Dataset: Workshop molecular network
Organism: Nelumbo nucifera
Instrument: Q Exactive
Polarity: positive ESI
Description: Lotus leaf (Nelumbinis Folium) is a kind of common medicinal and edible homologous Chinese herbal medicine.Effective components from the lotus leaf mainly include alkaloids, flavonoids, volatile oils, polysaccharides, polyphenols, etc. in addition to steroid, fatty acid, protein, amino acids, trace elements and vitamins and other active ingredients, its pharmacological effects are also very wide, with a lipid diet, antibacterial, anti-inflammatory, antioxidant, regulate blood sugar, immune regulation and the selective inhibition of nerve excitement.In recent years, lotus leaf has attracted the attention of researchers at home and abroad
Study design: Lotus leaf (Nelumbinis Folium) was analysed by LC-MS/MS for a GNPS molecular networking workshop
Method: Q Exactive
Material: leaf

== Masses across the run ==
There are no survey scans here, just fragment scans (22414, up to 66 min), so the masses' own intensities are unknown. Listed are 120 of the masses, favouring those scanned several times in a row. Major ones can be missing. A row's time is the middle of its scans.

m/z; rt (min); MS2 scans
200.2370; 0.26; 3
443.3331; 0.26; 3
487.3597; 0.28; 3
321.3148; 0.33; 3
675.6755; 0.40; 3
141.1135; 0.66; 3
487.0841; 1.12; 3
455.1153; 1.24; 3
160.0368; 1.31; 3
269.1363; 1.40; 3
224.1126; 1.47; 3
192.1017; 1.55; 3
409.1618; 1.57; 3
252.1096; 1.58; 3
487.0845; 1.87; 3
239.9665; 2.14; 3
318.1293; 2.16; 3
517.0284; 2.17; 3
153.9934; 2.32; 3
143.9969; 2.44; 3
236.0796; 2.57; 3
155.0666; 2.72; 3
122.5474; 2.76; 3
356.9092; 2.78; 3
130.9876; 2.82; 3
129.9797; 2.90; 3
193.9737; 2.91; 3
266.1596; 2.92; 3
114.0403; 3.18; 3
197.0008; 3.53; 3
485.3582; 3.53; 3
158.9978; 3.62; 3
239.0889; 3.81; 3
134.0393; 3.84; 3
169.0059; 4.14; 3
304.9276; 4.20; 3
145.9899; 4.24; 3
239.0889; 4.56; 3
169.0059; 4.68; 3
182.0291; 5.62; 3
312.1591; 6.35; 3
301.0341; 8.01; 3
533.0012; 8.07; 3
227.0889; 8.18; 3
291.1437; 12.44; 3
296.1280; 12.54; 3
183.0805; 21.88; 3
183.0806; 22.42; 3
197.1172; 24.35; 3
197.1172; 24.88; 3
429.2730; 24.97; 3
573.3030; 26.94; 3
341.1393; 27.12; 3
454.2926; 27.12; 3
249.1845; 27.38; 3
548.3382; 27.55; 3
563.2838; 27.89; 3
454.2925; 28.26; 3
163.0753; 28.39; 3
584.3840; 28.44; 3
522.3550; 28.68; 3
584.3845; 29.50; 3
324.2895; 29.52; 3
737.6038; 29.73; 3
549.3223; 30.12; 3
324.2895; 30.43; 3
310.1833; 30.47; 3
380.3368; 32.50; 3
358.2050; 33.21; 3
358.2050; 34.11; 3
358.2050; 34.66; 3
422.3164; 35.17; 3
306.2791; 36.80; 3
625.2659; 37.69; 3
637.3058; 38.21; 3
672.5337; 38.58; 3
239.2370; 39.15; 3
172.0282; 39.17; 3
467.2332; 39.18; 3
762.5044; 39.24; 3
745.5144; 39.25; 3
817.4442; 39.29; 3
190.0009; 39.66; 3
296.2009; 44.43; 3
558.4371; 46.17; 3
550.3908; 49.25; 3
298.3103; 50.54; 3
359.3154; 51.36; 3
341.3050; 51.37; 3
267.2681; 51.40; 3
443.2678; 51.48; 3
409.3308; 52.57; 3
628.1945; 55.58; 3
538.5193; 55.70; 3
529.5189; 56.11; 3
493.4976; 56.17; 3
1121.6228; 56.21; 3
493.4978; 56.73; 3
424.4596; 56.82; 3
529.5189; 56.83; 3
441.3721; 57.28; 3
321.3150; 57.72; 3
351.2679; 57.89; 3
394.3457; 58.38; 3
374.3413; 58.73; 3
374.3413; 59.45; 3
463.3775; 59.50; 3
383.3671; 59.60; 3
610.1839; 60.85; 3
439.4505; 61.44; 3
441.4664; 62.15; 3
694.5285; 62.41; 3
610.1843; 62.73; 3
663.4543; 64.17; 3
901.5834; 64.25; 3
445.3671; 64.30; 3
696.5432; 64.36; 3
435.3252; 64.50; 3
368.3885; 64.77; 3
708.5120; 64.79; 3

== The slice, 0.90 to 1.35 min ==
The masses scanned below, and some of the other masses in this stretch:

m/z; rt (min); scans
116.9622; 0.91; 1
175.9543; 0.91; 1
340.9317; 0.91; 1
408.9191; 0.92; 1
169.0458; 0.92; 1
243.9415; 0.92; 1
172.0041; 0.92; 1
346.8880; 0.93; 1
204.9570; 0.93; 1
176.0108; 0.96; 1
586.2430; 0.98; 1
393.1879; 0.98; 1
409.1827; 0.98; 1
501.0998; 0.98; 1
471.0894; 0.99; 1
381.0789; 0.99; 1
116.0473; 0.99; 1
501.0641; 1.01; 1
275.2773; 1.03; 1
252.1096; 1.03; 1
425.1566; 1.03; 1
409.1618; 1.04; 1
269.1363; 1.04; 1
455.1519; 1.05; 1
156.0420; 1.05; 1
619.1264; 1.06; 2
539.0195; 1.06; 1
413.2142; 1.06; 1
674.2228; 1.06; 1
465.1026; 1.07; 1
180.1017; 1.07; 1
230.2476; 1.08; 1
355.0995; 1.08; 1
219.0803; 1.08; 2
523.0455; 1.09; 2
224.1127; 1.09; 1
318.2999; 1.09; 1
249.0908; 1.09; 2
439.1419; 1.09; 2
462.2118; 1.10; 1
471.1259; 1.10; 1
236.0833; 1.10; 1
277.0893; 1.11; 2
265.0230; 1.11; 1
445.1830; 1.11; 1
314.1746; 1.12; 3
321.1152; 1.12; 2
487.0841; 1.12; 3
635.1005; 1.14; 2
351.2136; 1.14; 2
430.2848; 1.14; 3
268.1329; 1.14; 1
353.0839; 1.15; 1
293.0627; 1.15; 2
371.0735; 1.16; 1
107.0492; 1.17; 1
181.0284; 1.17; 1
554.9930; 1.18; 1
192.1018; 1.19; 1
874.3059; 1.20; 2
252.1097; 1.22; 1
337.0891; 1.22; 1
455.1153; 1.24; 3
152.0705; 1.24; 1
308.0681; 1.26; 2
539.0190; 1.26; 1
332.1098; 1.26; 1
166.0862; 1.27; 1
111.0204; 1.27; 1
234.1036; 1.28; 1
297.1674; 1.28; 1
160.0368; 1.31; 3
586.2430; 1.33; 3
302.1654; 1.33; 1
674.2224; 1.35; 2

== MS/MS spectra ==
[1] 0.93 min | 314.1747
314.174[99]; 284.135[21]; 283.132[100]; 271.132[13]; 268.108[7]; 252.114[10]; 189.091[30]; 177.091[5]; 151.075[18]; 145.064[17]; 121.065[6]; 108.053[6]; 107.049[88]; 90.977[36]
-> Ion formula C19H24NO3+; adduct and structure open.

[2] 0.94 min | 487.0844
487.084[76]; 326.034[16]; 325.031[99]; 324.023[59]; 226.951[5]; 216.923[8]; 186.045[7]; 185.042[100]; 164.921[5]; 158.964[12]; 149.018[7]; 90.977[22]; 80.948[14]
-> [M+Na]+ of C21H20O12; probably Hyperoside, O=c1c(OC2OC(CO)C(O)C(O)C2O)c(-c2ccc(O)c(O)c2)oc2cc(O)cc(O)c12 or a near isomer.

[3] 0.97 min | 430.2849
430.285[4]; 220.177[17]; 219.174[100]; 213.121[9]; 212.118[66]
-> Tentative composition C28H36N3O+.
Peak formulas, by exact mass: 430.285 = precursor; 219.174 = C15H23O+; 212.118 = C13H14N3+
Possible structures for C28H35N3O [M+H]+ (probability): CC(C)(C)c1cc(CNC(=Nc2ccccc2)Nc2ccccc2)cc(C(C)(C)C)c1O (in silico): 13%; none of these: 87%

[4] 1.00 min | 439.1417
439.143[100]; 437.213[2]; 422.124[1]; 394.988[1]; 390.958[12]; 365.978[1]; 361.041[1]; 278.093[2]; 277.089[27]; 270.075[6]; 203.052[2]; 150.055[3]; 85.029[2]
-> Tentative composition C15H28NaO13+. The call may need more than this one scan.
Peak formulas, by exact mass: 439.143 = precursor; 277.089 = C9H18NaO8+; 203.052 = C6H12NaO6+; 85.029 = C4H5O2+

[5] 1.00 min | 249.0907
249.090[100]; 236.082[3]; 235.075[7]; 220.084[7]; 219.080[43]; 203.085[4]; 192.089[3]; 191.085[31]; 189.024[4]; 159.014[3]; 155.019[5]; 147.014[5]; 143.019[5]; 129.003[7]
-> Tentative composition C17H13O2+.
Peak formulas, by exact mass: 249.090 = precursor; 235.075 = C16H11O2+; 219.080 = C16H11O+; 203.085 = C16H11+; 191.085 = C15H11+

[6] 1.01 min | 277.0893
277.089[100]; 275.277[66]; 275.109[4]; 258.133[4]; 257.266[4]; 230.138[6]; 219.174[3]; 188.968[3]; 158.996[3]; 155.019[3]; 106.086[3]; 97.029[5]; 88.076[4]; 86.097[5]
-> Fragments with one fitting formula: 97.029 C5H5O2+, 88.076 C4H10NO+, 86.097 C5H12N+. No formula scored well. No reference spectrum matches.

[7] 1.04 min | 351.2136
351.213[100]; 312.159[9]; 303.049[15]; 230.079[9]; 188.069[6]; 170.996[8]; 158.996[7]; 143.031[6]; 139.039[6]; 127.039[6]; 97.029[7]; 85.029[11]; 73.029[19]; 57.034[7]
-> Fragments with one fitting formula: 139.039 C7H7O3+, 127.039 C6H7O3+, 97.029 C5H5O2+, 85.029 C4H5O2+, 73.029 C3H5O2+. No formula scored well. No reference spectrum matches.

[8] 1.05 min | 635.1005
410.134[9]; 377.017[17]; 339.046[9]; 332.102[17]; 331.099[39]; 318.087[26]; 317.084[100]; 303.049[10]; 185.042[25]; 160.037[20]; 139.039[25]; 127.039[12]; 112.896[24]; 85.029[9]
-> Fragments with one fitting formula: 139.039 C7H7O3+, 85.029 C4H5O2+. No formula scored well. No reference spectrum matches.

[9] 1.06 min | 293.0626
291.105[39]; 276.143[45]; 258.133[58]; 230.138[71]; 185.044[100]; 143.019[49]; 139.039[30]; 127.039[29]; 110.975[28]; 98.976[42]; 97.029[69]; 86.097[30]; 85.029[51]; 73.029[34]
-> Fragments with one fitting formula: 139.039 C7H7O3+, 127.039 C6H7O3+, 97.029 C5H5O2+, 86.097 C5H12N+, 85.029 C4H5O2+, 73.029 C3H5O2+. Commonly read as 86.097 (leucine or isoleucine immonium), though other structures fit. No formula scored well. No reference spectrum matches.

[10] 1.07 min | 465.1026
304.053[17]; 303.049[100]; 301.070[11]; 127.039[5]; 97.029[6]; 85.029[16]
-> Comes out with scan 2, and together they fit one molecule, C21H20O12, as [M+Na]+ there and [M+H]+ here. The ion is then C21H21O12+.

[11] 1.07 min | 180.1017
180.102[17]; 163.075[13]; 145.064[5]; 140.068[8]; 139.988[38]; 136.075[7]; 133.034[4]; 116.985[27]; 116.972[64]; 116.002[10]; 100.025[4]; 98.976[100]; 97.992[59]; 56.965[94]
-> Tentative composition C10H14NO2+. Some main peaks are unassigned, so the spectrum may be mixed.

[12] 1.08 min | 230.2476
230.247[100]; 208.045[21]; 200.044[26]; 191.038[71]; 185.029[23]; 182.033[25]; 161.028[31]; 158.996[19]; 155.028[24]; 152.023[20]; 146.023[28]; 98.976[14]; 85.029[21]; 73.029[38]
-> Tentative composition C14H32NO+. Some main peaks are unassigned, so the spectrum may be mixed.

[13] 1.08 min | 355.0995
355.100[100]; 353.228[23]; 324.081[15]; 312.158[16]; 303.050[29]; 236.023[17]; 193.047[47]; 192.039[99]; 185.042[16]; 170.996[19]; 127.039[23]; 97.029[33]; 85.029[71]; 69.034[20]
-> C14H20NaO9+; most likely C14H20O9 as [M+Na]+. No structure assigned.
Peak formulas, by exact mass: 355.100 = precursor; 193.047 = C8H10NaO4+; 192.039 = C8H9NaO4+•; 185.042 = C6H10NaO5+; 127.039 = C6H7O3+; 97.029 = C5H5O2+; 85.029 = C4H5O2+; 69.034 = C4H5O+

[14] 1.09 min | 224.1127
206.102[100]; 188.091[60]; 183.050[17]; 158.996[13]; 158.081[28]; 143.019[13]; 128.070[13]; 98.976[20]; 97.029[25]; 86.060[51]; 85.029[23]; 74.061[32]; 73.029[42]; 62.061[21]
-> C8H18NO6+; most likely C8H17NO6 as [M+H]+. No structure assigned. Class: Organooxygen compounds.
Peak formulas, by exact mass: 206.102 = C8H16NO5+; 188.091 = C8H14NO4+; 158.081 = C7H12NO3+; 128.070 = C6H10NO2+; 97.029 = C5H5O2+; 86.060 = C4H8NO+; 85.029 = C4H5O2+; 74.061 = C3H8NO+; 73.029 = C3H5O2+; 62.061 = C2H8NO+
Possible structures for C8H17NO6 [M+H]+ (probability): 3-(2-aminoethoxy)-6-(hydroxymethyl)oxane-2,4,5-triol, NCCOC1C(O)OC(CO)C(O)C1O: 7%; OCCNCC1(O)OCC(O)C(O)C1O (in silico): 3%; none of these: 90%

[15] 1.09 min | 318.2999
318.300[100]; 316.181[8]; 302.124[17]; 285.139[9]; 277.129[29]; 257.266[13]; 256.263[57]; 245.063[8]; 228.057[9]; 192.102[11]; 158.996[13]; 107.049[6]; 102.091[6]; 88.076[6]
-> Ion formula C18H40NO3+; adduct and structure open.

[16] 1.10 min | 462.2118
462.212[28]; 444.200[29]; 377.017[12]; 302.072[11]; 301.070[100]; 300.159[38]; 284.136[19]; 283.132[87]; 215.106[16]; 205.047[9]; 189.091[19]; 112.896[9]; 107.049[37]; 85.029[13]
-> Ion formula C24H32NO8+; adduct and structure open.
Peak formulas, by exact mass: 462.212 = precursor; 301.070 = C16H13O6+; 283.132 = C18H19O3+; 215.106 = C14H15O2+; 189.091 = C12H13O2+; 107.049 = C7H7O+; 85.029 = C4H5O2+

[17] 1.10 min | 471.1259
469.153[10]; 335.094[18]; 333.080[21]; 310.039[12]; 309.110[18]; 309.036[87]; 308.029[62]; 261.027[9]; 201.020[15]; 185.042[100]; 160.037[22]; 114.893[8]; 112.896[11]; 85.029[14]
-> C22H24NaO10+; most likely C22H24O10 as [M+Na]+. No structure assigned.
Peak formulas, by exact mass: 333.080 = C11H18NaO10+; 309.110 = C17H18NaO4+; 308.029 = C15H9NaO6+•; 185.042 = C6H10NaO5+; 85.029 = C4H5O2+

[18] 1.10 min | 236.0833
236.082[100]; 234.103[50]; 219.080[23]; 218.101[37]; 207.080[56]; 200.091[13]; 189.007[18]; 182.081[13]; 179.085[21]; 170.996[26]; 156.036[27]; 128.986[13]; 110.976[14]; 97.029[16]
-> No formula scored well. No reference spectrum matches.

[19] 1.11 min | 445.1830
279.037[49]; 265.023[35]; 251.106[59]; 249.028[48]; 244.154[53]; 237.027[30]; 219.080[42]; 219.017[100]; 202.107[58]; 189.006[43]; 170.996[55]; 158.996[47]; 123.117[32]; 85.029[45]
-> Fragments with one fitting formula: 123.117 C9H15+, 85.029 C4H5O2+. No formula scored well. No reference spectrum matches.

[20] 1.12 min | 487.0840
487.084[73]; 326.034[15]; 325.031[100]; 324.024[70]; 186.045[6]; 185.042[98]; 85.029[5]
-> Putatively Hyperoside (C21H20O12, [M+Na]+): O=c1c(OC2OC(CO)C(O)C(O)C2O)c(-c2ccc(O)c(O)c2)oc2cc(O)cc(O)c12 The spectrum does not separate it from Isoquercitroside (O=c1c(OC2OC(C(O)CO)C(O)C2O)c(-c2ccc(O)c(O)c2)oc2cc(O)cc(O)c12).
Peak formulas, by exact mass: 487.084 = precursor; 324.024 = C15H9NaO7+•; 185.042 = C6H10NaO5+

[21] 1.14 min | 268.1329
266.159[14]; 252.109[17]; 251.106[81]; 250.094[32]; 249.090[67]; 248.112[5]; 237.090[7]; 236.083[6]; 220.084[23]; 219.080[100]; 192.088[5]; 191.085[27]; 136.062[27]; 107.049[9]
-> Ion formula C17H18NO2+; adduct and structure open.
Peak formulas, by exact mass: 251.106 = C17H15O2+; 219.080 = C16H11O+; 191.085 = C15H11+; 107.049 = C7H7O+

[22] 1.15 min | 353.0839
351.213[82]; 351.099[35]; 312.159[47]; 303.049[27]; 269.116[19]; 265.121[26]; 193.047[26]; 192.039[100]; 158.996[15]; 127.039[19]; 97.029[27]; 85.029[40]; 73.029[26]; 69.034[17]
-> Tentative composition C14H18NaO9+.

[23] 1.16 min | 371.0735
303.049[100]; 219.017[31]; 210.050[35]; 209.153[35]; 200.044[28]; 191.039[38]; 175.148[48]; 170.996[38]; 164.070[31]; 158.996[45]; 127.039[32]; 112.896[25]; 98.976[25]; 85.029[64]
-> Appears at about the same time as scan 13, and together they fit one molecule, C14H20O9, as [M+Na]+ there and [M+K]+ here. Going by this scan only: Fragments with one fitting formula: 127.039 C6H7O3+, 85.029 C4H5O2+. No formula scored well. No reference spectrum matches.

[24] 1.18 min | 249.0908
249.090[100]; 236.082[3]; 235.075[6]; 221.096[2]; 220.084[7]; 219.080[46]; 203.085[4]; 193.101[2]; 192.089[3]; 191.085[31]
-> Tentative composition C17H13O2+.
Peak formulas, by exact mass: 249.090 = precursor; 235.075 = C16H11O2+; 221.096 = C16H13O+; 219.080 = C16H11O+; 203.085 = C16H11+; 193.101 = C15H13+; 191.085 = C15H11+

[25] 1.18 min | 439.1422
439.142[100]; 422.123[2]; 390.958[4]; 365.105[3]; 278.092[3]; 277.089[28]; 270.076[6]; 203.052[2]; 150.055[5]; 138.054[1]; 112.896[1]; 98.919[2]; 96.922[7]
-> C15H28NaO13+; most likely C15H28O13 as [M+Na]+. No structure assigned.
Peak formulas, by exact mass: 439.142 = precursor; 365.105 = C12H22NaO11+; 277.089 = C9H18NaO8+; 203.052 = C6H12NaO6+

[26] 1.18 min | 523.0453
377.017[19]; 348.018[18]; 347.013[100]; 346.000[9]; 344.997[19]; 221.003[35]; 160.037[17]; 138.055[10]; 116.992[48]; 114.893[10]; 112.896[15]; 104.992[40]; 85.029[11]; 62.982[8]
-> Precursor loses C6H8O6 to 347.013. Fragments with one fitting formula: 138.055 C7H8NO2+, 85.029 C4H5O2+. No formula scored well. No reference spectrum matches.

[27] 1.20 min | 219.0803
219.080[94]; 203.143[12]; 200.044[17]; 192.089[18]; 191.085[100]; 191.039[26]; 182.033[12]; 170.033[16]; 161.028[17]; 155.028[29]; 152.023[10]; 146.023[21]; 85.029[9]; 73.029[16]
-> Ion formula C16H11O+; adduct and structure open. May be an in-source fragment.

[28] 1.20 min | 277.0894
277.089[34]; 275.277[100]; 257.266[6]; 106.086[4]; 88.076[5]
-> Ion formula C9H18NaO8+; adduct and structure open. May be an in-source fragment. Some main peaks are unassigned, so the spectrum may be mixed.

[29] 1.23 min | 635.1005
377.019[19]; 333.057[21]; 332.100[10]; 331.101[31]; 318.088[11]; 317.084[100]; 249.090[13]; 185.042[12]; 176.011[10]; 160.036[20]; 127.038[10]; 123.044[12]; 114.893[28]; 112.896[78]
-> Fragments with one fitting formula: 123.044 C7H7O2+. No formula scored well. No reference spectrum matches.

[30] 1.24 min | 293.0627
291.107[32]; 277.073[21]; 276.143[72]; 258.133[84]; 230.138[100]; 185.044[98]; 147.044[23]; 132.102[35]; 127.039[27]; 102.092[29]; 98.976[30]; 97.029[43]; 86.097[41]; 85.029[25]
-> Fragments with one fitting formula: 132.102 C6H14NO2+, 127.039 C6H7O3+, 97.029 C5H5O2+, 86.097 C5H12N+, 85.029 C4H5O2+. Commonly read as 86.097 (leucine or isoleucine immonium), though other structures fit. No formula scored well. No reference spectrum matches.

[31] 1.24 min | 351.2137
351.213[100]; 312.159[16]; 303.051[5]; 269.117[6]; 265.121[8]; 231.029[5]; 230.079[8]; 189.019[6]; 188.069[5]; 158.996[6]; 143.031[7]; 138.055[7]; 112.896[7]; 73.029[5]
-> Fragments with one fitting formula: 138.055 C7H8NO2+, 73.029 C3H5O2+. No formula scored well. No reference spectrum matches.

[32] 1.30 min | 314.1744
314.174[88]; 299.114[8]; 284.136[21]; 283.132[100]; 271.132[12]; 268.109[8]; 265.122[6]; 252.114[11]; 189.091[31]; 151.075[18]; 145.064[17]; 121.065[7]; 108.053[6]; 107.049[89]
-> Ion formula C19H24NO3+; adduct and structure open. Class: Isoquinolines and derivatives.
Peak formulas, by exact mass: 314.174 = precursor; 271.132 = C17H19O3+; 265.122 = C18H17O2+; 189.091 = C12H13O2+; 151.075 = C9H11O2+; 145.064 = C10H9O+; 121.065 = C8H9O+; 107.049 = C7H7O+

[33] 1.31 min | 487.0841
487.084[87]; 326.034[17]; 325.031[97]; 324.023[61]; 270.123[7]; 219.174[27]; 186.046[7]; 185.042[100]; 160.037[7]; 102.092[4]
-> [M+Na]+ of C21H20O12; probably Hyperoside, O=c1c(OC2OC(CO)C(O)C(O)C2O)c(-c2ccc(O)c(O)c2)oc2cc(O)cc(O)c12 or a near isomer.
Peak formulas, by exact mass: 487.084 = precursor; 324.023 = C15H9NaO7+•; 185.042 = C6H10NaO5+
Possible structures for C21H20O12 [M+Na]+ (probability): Hyperoside, O=c1c(OC2OC(CO)C(O)C(O)C2O)c(-c2ccc(O)c(O)c2)oc2cc(O)cc(O)c12: 31%; Isoquercitroside, O=c1c(OC2OC(C(O)CO)C(O)C2O)c(-c2ccc(O)c(O)c2)oc2cc(O)cc(O)c12: 8%; none of these: 61%

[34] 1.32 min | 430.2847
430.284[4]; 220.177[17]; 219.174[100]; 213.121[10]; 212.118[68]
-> Tentative composition C28H36N3O+.
Peak formulas, by exact mass: 430.284 = precursor; 219.174 = C15H23O+; 212.118 = C13H14N3+
Possible structures for C28H35N3O [M+H]+ (probability): CC(C)(C)c1cc(CNC(=Nc2ccccc2)Nc2ccccc2)cc(C(C)(C)C)c1O (in silico): 13%; none of these: 87%

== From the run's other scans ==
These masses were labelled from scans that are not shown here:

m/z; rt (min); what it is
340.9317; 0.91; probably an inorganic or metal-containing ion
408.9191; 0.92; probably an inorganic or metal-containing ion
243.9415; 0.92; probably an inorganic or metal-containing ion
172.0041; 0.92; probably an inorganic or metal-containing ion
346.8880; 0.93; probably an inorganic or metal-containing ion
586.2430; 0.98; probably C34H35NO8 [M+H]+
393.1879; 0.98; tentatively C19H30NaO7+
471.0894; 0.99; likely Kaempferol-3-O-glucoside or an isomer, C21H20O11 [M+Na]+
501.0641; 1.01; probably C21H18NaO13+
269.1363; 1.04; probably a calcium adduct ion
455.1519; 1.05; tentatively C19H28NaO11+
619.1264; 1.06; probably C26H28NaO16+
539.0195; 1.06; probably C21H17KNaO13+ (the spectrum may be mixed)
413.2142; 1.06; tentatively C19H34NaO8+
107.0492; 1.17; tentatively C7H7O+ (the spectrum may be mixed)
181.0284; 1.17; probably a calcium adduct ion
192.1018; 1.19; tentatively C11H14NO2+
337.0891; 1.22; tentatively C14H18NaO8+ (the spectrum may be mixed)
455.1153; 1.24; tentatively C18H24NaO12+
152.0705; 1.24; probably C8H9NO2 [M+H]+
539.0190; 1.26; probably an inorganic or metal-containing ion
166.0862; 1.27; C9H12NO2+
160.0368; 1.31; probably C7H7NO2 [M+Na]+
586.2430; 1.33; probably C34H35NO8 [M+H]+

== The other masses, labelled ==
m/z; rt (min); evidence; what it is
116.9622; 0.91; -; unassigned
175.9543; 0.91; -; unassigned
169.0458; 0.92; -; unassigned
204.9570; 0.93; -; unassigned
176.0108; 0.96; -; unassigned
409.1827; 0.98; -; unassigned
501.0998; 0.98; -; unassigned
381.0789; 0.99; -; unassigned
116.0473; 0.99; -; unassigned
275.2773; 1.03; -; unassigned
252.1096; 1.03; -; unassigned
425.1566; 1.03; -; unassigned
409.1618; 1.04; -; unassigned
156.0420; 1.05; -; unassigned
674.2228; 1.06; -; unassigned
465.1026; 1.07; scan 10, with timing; probably [M+H]+ of the molecule that gives 487.0841 (likely Hyperoside or an isomer)
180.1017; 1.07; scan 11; tentatively C10H14NO2+ (the spectrum may be mixed)
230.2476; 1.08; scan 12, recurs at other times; tentatively C14H32NO+ (the spectrum may be mixed) (perhaps background, or a peak's tail)
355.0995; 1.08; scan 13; probably C14H20O9 [M+Na]+
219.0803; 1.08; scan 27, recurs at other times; probably C16H11O+ (perhaps background, or a peak's tail)
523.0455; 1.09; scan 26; unassigned
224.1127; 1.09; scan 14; probably C8H17NO6 [M+H]+
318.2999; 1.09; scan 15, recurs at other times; probably C18H40NO3+ (perhaps background, or a peak's tail)
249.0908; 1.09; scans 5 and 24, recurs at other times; tentatively C17H13O2+ (perhaps background, or a peak's tail)
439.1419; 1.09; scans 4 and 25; probably C15H28O13 [M+Na]+
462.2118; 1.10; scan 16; C24H32NO8+
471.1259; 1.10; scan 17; probably C22H24O10 [M+Na]+
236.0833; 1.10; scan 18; unassigned
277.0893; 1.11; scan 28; probably C9H18NaO8+ (the spectrum may be mixed)
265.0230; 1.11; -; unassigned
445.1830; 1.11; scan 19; unassigned
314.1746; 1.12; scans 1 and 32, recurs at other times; probably C19H24NO3+ (perhaps background, or a peak's tail)
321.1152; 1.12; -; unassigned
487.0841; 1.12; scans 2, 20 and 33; likely Hyperoside or an isomer, C21H20O12 [M+Na]+
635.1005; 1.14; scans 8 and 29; unassigned
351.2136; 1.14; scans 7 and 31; unassigned
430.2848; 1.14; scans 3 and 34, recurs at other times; tentatively C28H36N3O+ (perhaps background, or a peak's tail)
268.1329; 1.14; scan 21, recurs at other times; C17H18NO2+ (perhaps background, or a peak's tail)
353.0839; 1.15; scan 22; tentatively C14H18NaO9+
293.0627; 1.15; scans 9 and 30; unassigned
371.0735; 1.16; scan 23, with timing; probably [M+K]+ of the molecule that gives 355.0995 (C14H20O9)
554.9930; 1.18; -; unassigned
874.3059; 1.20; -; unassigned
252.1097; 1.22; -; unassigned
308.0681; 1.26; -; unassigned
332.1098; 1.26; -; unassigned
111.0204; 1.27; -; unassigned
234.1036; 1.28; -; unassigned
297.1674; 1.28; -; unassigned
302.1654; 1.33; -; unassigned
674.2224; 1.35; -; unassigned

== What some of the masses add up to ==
- At 1.08 min, 2 masses probably come from one molecule, C14H20O9: 355.0995 [M+Na]+ and 371.0735 [M+K]+.
- At 1.12 min, 2 masses probably come from one molecule, likely Hyperoside or an isomer (C21H20O12): 487.0841 [M+Na]+ and 465.1026 [M+H]+.